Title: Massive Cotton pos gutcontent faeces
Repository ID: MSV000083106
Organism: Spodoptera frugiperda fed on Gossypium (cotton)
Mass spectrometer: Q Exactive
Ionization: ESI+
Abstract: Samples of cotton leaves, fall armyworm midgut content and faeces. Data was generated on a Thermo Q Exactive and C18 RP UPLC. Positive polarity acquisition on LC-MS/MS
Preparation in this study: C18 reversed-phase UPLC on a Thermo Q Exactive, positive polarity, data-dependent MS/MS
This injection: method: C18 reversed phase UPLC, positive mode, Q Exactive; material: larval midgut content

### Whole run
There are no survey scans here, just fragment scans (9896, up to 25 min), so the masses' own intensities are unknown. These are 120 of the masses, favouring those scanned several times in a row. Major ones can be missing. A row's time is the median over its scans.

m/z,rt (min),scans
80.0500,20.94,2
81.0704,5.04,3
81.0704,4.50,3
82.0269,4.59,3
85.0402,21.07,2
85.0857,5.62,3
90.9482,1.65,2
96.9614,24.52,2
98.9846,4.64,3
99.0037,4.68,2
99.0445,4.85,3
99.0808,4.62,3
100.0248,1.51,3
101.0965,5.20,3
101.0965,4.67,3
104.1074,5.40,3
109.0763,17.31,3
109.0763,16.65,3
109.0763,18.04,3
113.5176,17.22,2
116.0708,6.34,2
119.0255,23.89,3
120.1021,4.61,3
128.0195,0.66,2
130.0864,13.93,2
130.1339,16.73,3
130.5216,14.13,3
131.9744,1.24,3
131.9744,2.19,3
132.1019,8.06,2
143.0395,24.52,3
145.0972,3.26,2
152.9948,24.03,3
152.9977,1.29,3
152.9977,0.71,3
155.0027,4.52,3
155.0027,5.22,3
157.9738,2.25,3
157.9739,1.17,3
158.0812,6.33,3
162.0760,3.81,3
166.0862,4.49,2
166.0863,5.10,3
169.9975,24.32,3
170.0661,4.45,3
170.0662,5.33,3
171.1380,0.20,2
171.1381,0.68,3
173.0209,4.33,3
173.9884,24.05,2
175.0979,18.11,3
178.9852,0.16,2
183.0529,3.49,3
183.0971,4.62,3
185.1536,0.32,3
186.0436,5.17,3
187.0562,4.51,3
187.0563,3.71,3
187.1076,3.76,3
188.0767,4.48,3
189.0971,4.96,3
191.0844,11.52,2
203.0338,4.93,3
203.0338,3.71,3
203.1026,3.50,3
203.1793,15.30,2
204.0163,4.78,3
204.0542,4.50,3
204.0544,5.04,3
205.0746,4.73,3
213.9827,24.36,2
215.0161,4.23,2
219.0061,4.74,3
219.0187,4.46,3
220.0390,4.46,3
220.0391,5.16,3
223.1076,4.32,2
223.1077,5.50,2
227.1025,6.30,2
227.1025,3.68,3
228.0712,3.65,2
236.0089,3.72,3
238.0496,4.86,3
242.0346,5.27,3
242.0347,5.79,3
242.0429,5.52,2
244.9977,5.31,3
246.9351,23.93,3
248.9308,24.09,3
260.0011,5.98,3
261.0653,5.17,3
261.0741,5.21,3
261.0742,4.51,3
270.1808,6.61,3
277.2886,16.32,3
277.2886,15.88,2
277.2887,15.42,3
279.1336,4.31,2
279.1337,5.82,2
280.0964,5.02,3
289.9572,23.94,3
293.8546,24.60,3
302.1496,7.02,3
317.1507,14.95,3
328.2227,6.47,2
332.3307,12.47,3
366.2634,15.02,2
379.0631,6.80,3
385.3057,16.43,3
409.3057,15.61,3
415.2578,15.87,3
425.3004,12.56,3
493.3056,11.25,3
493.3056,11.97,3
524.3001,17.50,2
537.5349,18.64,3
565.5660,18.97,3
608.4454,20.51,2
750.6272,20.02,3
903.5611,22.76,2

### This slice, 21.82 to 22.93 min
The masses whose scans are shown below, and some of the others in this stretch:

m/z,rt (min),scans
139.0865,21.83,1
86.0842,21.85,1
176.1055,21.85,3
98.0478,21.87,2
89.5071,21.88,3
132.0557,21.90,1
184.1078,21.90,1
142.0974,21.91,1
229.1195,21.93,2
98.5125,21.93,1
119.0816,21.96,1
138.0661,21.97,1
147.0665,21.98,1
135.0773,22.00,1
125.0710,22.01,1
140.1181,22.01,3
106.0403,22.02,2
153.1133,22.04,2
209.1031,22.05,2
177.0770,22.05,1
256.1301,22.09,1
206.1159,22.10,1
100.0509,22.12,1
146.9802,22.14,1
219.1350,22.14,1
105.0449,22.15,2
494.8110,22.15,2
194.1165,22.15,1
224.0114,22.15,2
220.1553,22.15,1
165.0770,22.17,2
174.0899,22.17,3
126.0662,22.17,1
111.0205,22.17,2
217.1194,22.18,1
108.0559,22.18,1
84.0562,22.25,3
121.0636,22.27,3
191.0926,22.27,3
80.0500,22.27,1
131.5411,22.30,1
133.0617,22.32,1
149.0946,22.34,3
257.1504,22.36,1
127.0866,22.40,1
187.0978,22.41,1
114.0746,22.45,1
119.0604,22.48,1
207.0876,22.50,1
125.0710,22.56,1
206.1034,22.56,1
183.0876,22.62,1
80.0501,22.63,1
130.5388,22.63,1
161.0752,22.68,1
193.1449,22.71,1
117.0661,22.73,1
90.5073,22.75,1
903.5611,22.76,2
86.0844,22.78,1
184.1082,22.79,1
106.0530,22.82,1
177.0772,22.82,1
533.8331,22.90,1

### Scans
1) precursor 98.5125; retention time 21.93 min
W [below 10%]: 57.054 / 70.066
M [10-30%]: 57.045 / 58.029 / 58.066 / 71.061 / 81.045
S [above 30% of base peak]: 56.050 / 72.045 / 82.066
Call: Formula: undetermined. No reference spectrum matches.

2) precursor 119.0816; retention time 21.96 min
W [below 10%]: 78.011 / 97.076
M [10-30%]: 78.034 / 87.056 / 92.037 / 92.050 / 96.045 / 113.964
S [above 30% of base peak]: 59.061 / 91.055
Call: Ion formula probably C4H11N2O2+.

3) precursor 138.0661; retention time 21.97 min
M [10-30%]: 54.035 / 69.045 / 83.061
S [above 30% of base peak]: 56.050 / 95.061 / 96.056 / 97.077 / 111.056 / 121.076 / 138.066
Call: Composition C6H8N3O+; not identified further.
Annotated peaks:
  54.035 C3H4N+
  56.050 C3H6N+
  69.045 C3H5N2+
  83.061 C4H7N2+
  95.061 C5H7N2+
  96.056 C4H6N3+
  111.056 C5H7N2O+
  138.066 precursor

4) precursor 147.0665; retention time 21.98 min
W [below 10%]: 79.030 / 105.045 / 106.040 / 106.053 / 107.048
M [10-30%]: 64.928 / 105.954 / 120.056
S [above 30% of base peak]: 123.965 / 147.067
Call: Composition C7H7N4+; not identified further. A better scan would help confirm this.

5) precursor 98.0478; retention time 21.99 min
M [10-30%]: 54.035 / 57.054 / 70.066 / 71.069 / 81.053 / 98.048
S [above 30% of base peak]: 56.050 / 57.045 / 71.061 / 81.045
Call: Fragments with one fitting formula: 81.045 C4H5N2+, 57.045 C2H5N2+, 56.050 C3H6N+, 54.035 C3H4N+. Formula: undetermined. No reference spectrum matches.

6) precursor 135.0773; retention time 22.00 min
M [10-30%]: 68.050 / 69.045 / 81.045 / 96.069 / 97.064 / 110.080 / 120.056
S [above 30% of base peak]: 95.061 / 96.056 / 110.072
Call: Neutral losses: 3 H2O to 81.045. Fragments with one fitting formula: 120.056 C6H6N3+, 69.045 C3H5N2+, 68.050 C4H6N+. Formula: undetermined. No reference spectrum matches.

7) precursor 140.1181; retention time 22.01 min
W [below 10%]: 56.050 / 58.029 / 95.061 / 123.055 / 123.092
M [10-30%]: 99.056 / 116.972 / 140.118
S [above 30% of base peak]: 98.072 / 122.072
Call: Composition C7H14N3+; not identified further.

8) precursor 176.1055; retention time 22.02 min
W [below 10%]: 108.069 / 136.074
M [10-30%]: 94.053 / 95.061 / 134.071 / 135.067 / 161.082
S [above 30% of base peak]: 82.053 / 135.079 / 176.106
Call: Fragments with one fitting formula: 161.082 C8H9N4+, 135.067 C6H7N4+, 134.071 C7H8N3+. Formula: undetermined. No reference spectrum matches.

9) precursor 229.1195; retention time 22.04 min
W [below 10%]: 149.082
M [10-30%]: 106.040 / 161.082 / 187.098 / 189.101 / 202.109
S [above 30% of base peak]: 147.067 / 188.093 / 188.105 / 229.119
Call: Ion formula probably C11H13N6+.
Annotated peaks:
  106.040 C5H4N3+
  147.067 C7H7N4+
  149.082 C7H9N4+
  161.082 C8H9N4+
  187.098 C10H11N4+
  188.093 C9H10N5+
  188.105 C10H12N4+•
  189.101 C9H11N5+•
  202.109 C10H12N5+
  229.119 precursor

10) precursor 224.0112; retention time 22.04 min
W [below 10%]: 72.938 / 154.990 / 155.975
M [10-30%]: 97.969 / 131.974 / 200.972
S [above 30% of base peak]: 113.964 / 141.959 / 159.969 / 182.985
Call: Likely inorganic or metal-containing ion.

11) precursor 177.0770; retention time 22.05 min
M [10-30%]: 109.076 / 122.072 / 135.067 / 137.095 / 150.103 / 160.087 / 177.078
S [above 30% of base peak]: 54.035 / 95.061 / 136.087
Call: Composition C8H9N4O+; not identified further.
Annotated peaks:
  54.035 C3H4N+
  95.061 C5H7N2+
  109.076 C6H9N2+
  122.072 C6H8N3+
  135.067 C6H7N4+
  177.078 precursor

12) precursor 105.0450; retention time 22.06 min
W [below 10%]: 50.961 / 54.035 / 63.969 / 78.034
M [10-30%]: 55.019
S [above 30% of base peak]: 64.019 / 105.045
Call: Ion formula probably C6H5N2+. May be an in-source fragment.
Annotated peaks:
  64.019 C4H2N+
  78.034 C5H4N+
  105.045 precursor

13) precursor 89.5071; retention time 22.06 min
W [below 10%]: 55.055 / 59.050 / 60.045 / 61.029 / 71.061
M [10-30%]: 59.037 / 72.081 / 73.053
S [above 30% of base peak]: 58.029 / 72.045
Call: Formula: undetermined. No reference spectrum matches.

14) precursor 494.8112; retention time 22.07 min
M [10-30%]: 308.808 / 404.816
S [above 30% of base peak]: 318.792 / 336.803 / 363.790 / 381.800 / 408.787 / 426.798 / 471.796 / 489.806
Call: Likely inorganic or metal-containing ion.

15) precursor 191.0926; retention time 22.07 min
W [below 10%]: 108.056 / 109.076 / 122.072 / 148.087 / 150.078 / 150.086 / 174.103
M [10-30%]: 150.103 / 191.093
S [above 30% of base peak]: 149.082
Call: Ion C9H11N4O+, likely [M+H]+ of C9H10N4O; structure open.
Annotated peaks:
  108.056 C5H6N3+
  109.076 C6H9N2+
  122.072 C6H8N3+
  148.087 C8H10N3+
  149.082 C7H9N4+
  191.093 precursor

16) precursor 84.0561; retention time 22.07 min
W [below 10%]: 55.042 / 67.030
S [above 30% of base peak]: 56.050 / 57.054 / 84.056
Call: Ion C3H6N3+, likely [M+H]+ of C3H5N3; structure open.

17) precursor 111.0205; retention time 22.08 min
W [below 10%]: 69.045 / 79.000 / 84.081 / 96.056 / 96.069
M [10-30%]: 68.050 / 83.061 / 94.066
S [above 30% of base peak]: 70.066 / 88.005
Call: Formula: undetermined. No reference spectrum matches.

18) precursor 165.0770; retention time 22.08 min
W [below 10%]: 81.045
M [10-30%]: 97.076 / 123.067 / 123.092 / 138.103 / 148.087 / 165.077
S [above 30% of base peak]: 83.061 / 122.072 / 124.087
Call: Ion C7H9N4O+, likely [M+H]+ of C7H8N4O; structure open.
Annotated peaks:
  81.045 C4H5N2+
  83.061 C4H7N2+
  97.076 C5H9N2+
  122.072 C6H8N3+
  123.067 C5H7N4+
  165.077 precursor

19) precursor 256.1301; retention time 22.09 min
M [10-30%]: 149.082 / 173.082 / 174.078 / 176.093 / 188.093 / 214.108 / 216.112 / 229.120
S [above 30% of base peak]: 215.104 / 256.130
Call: Neutral losses: HCN to 229.120. Fragments with one fitting formula: 174.078 C8H8N5+, 149.082 C7H9N4+. Formula: undetermined. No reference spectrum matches.

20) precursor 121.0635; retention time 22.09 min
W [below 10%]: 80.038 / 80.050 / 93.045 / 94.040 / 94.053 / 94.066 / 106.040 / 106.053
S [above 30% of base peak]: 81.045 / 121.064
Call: Fragments with one fitting formula: 81.045 C4H5N2+, 80.050 C5H6N+. Formula: undetermined. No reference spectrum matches.

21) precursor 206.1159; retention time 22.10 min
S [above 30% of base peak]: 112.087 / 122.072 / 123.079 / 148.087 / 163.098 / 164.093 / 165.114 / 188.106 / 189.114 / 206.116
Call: Neutral losses: H2O to 188.106. Fragments with one fitting formula: 164.093 C7H10N5+, 148.087 C8H10N3+, 112.087 C5H10N3+. Formula: undetermined. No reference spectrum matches.

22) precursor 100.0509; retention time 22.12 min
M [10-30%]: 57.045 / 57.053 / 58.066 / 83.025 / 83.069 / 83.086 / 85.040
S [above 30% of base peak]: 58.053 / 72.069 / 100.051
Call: Neutral losses: NH3 to 83.025, HNCO to 57.045. Fragments with one fitting formula: 85.040 C3H5N2O+, 83.025 C3H3N2O+, 57.045 C2H5N2+. Formula: undetermined. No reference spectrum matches.

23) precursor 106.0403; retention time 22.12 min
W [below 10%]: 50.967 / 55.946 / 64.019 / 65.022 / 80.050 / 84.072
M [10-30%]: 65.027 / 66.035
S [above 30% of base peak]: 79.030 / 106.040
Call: Ion C5H4N3+, likely [M+H]+ of C5H3N3; structure open.
Ranked candidates for C5H3N3 [M+H]+:
  pyridazine-3-carbonitrile, N#Cc1cccnn1, p=0.04
  2-pyrazol-4-ylideneacetonitrile, N#CC=C1C=NN=C1, p=0.04
  pyrrolo[3,4-c]pyrazole, C1=NC=C2C=NN=C12, p=0.04
  not listed, p=0.88
Annotated peaks:
  64.019 C4H2N+
  65.027 C4H3N+•
  66.035 C4H4N+
  79.030 C4H3N2+
  106.040 precursor

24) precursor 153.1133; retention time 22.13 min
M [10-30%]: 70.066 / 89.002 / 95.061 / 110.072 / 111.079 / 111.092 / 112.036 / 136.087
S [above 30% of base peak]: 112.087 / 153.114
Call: Composition C7H13N4+; not identified further. A better scan would help confirm this.
Annotated peaks:
  70.066 C4H8N+
  95.061 C5H7N2+
  110.072 C5H8N3+
  111.092 C6H11N2+
  112.087 C5H10N3+
  136.087 C7H10N3+
  153.114 precursor

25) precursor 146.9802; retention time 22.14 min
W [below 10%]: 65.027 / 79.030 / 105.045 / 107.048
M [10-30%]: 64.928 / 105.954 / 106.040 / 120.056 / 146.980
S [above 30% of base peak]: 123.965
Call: Probably not a sample metabolite as such: magnesium adduct ion, MgC2H4N2O2Cl+.

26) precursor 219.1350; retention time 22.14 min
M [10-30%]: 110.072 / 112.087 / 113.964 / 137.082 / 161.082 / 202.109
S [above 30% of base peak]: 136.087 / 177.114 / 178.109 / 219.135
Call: Ion formula probably C10H15N6+.
Annotated peaks:
  110.072 C5H8N3+
  112.087 C5H10N3+
  136.087 C7H10N3+
  137.082 C6H9N4+
  161.082 C8H9N4+
  178.109 C8H12N5+
  202.109 C10H12N5+
  219.135 precursor

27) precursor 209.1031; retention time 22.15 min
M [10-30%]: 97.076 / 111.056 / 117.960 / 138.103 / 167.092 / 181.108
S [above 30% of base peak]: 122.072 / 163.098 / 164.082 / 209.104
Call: Ion C9H13N4O2+, likely [M+H]+ of C9H12N4O2; structure open.
Annotated peaks:
  97.076 C5H9N2+
  111.056 C5H7N2O+
  122.072 C6H8N3+
  138.103 C7H12N3+
  163.098 C8H11N4+
  164.082 C8H10N3O+
  167.092 C7H11N4O+
  181.108 C8H13N4O+
  209.104 precursor

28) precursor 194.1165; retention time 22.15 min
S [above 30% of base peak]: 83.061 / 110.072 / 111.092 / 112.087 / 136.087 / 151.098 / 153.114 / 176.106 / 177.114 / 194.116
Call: Ion formula probably C11H16NO2+. This spectrum alone may not be enough to confirm it.

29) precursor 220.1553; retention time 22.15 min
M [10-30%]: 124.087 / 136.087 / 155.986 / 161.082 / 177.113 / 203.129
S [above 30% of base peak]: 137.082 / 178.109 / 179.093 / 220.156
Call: Ion formula probably C11H18N5+.
Annotated peaks:
  124.087 C6H10N3+
  136.087 C7H10N3+
  137.082 C6H9N4+
  161.082 C8H9N4+
  178.109 C8H12N5+
  203.129 C11H15N4+
  220.156 precursor

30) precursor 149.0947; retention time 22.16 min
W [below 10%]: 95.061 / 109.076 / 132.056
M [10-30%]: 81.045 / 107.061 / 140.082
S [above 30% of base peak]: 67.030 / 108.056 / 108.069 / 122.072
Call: Fragments with one fitting formula: 122.072 C6H8N3+, 109.076 C6H9N2+, 108.056 C5H6N3+, 107.061 C6H7N2+, 95.061 C5H7N2+, 81.045 C4H5N2+. Formula: undetermined. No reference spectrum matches.

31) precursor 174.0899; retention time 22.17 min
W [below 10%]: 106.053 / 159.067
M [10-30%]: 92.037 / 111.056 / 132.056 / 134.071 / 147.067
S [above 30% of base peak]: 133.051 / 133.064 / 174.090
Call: Fragments with one fitting formula: 159.067 C8H7N4+, 147.067 C7H7N4+, 134.071 C7H8N3+, 133.051 C6H5N4+, 132.056 C7H6N3+. Formula: undetermined. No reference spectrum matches.

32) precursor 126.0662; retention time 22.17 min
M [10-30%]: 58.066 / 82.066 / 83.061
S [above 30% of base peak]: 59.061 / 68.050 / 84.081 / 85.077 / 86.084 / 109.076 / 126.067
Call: Ion C5H8N3O+, likely [M+H]+ of C5H7N3O; structure open.

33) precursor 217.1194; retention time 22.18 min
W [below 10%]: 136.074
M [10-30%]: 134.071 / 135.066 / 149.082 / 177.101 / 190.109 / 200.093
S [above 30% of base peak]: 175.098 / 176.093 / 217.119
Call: Ion formula probably C10H13N6+.
Annotated peaks:
  134.071 C7H8N3+
  135.066 C6H7N4+
  136.074 C6H8N4+•
  149.082 C7H9N4+
  175.098 C9H11N4+
  176.093 C8H10N5+
  177.101 C8H11N5+•
  190.109 C9H12N5+
  200.093 C10H10N5+
  217.119 precursor

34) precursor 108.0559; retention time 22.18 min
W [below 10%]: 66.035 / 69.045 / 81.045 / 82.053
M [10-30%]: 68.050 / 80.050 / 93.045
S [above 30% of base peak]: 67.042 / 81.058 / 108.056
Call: Ion C5H6N3+, likely [M+H]+ of C5H5N3; structure open.
Annotated peaks:
  66.035 C4H4N+
  68.050 C4H6N+
  81.045 C4H5N2+
  108.056 precursor

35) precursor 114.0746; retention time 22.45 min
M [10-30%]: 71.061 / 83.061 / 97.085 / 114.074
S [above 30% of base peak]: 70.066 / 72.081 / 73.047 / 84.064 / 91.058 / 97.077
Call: Ion formula probably C5H9N2O+. The selected precursor is its M+1 isotope peak.

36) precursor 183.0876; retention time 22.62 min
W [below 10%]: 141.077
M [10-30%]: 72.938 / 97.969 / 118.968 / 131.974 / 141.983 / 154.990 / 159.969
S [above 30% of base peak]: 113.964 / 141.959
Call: Composition C7H11N4O2+; not identified further. May be an in-source fragment. Much of the strong signal is not assigned to this ion.

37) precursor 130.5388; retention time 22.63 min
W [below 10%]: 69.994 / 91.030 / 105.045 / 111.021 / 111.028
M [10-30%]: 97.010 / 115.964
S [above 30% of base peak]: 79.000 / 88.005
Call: Formula: undetermined. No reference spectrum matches.

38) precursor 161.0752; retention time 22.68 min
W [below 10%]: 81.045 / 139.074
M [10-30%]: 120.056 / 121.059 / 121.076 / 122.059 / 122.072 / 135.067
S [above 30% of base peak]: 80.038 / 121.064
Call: Formula: undetermined. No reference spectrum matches.

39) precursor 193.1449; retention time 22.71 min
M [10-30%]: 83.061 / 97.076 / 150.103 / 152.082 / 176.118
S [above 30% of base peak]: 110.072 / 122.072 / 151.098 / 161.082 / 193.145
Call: Ion formula probably C10H17N4+. This spectrum alone may not be enough to confirm it.
Annotated peaks:
  83.061 C4H7N2+
  97.076 C5H9N2+
  110.072 C5H8N3+
  122.072 C6H8N3+
  150.103 C8H12N3+
  151.098 C7H11N4+
  176.118 C10H14N3+
  193.145 precursor

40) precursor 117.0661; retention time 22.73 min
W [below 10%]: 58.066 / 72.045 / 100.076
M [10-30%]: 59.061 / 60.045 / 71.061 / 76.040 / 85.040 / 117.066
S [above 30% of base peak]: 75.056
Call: Ion C4H9N2O2+, likely [M+H]+ of C4H8N2O2; structure open.
Ranked candidates for C4H8N2O2 [M+H]+:
  CC(=O)NNC(C)=O, p=0.13
  N-Acetylglycinamide, CC(=O)NCC(N)=O, p=0.04
  not listed, p=0.83
Annotated peaks:
  58.066 C3H8N+
  59.061 C2H7N2+
  60.045 C2H6NO+
  71.061 C3H7N2+
  72.045 C3H6NO+
  75.056 C2H7N2O+
  76.040 C2H6NO2+
  85.040 C3H5N2O+
  117.066 precursor

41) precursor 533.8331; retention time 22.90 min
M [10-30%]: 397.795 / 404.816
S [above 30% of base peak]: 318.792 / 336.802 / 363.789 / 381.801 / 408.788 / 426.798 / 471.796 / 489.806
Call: Likely inorganic or metal-containing ion.

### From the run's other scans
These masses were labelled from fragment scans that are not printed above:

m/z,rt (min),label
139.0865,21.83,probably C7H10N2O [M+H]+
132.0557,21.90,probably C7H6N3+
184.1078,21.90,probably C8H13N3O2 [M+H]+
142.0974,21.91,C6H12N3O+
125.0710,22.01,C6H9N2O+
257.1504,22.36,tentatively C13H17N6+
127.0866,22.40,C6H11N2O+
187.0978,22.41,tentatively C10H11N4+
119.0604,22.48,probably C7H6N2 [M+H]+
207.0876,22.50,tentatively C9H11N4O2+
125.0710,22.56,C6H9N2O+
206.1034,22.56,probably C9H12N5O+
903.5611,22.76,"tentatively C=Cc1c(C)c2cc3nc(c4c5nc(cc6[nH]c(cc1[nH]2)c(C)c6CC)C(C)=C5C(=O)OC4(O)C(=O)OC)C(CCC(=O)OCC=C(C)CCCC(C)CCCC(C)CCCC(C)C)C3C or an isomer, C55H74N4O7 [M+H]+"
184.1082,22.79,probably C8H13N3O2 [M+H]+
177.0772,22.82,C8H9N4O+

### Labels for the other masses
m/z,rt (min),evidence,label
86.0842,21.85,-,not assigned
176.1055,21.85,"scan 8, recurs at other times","not assigned (perhaps background, or a peak's tail)"
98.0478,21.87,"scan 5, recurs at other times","not assigned (perhaps background, or a peak's tail)"
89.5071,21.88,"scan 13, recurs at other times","not assigned (perhaps background, or a peak's tail)"
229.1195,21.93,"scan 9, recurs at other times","tentatively C11H13N6+ (perhaps background, or a peak's tail)"
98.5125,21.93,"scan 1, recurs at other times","not assigned (perhaps background, or a peak's tail)"
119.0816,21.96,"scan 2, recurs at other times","tentatively C4H11N2O2+ (perhaps background, or a peak's tail)"
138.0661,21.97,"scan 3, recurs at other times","C6H8N3O+ (perhaps background, or a peak's tail)"
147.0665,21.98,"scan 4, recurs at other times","probably C7H7N4+ (perhaps background, or a peak's tail)"
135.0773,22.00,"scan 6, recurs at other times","not assigned (perhaps background, or a peak's tail)"
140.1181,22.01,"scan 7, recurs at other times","probably C7H14N3+ (perhaps background, or a peak's tail)"
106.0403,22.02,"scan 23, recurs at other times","probably C5H3N3 [M+H]+ (perhaps background, or a peak's tail)"
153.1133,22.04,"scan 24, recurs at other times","probably C7H13N4+ (perhaps background, or a peak's tail)"
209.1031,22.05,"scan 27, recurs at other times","probably C9H12N4O2 [M+H]+ (perhaps background, or a peak's tail)"
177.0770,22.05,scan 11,C8H9N4O+
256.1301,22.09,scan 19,not assigned
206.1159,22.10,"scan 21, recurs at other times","not assigned (perhaps background, or a peak's tail)"
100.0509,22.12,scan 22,not assigned
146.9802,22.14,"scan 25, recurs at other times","probably a magnesium adduct ion (perhaps background, or a peak's tail)"
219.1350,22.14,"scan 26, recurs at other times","tentatively C10H15N6+ (perhaps background, or a peak's tail)"
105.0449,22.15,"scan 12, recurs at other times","tentatively C6H5N2+ (perhaps background, or a peak's tail)"
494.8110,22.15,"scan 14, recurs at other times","probably an inorganic or metal-containing ion (perhaps background, or a peak's tail)"
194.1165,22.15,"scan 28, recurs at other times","tentatively C11H16NO2+ (perhaps background, or a peak's tail)"
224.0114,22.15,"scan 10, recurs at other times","probably an inorganic or metal-containing ion (perhaps background, or a peak's tail)"
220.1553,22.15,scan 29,tentatively C11H18N5+
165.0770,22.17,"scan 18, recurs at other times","probably C7H8N4O [M+H]+ (perhaps background, or a peak's tail)"
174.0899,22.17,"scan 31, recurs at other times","not assigned (perhaps background, or a peak's tail)"
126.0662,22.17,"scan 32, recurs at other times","probably C5H7N3O [M+H]+ (perhaps background, or a peak's tail)"
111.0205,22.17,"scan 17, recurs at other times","not assigned (perhaps background, or a peak's tail)"
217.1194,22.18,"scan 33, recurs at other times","tentatively C10H13N6+ (perhaps background, or a peak's tail)"
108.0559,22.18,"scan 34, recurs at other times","probably C5H5N3 [M+H]+ (perhaps background, or a peak's tail)"
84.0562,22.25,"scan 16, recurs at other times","probably C3H5N3 [M+H]+ (perhaps background, or a peak's tail)"
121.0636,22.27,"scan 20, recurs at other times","not assigned (perhaps background, or a peak's tail)"
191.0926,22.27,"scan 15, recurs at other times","probably C9H10N4O [M+H]+ (perhaps background, or a peak's tail)"
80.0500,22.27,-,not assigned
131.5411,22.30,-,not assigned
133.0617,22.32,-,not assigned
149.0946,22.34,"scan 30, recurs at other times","not assigned (perhaps background, or a peak's tail)"
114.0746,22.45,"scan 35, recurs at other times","perhaps an isotope peak of C5H9N2O+ (perhaps background, or a peak's tail)"
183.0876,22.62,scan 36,probably C7H11N4O2+ (the spectrum may be mixed)
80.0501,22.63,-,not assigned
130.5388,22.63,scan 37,not assigned
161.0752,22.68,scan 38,not assigned
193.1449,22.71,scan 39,tentatively C10H17N4+
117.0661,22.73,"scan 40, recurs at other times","probably C4H8N2O2 [M+H]+ (perhaps background, or a peak's tail)"
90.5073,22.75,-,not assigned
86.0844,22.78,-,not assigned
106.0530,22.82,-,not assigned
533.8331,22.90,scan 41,probably an inorganic or metal-containing ion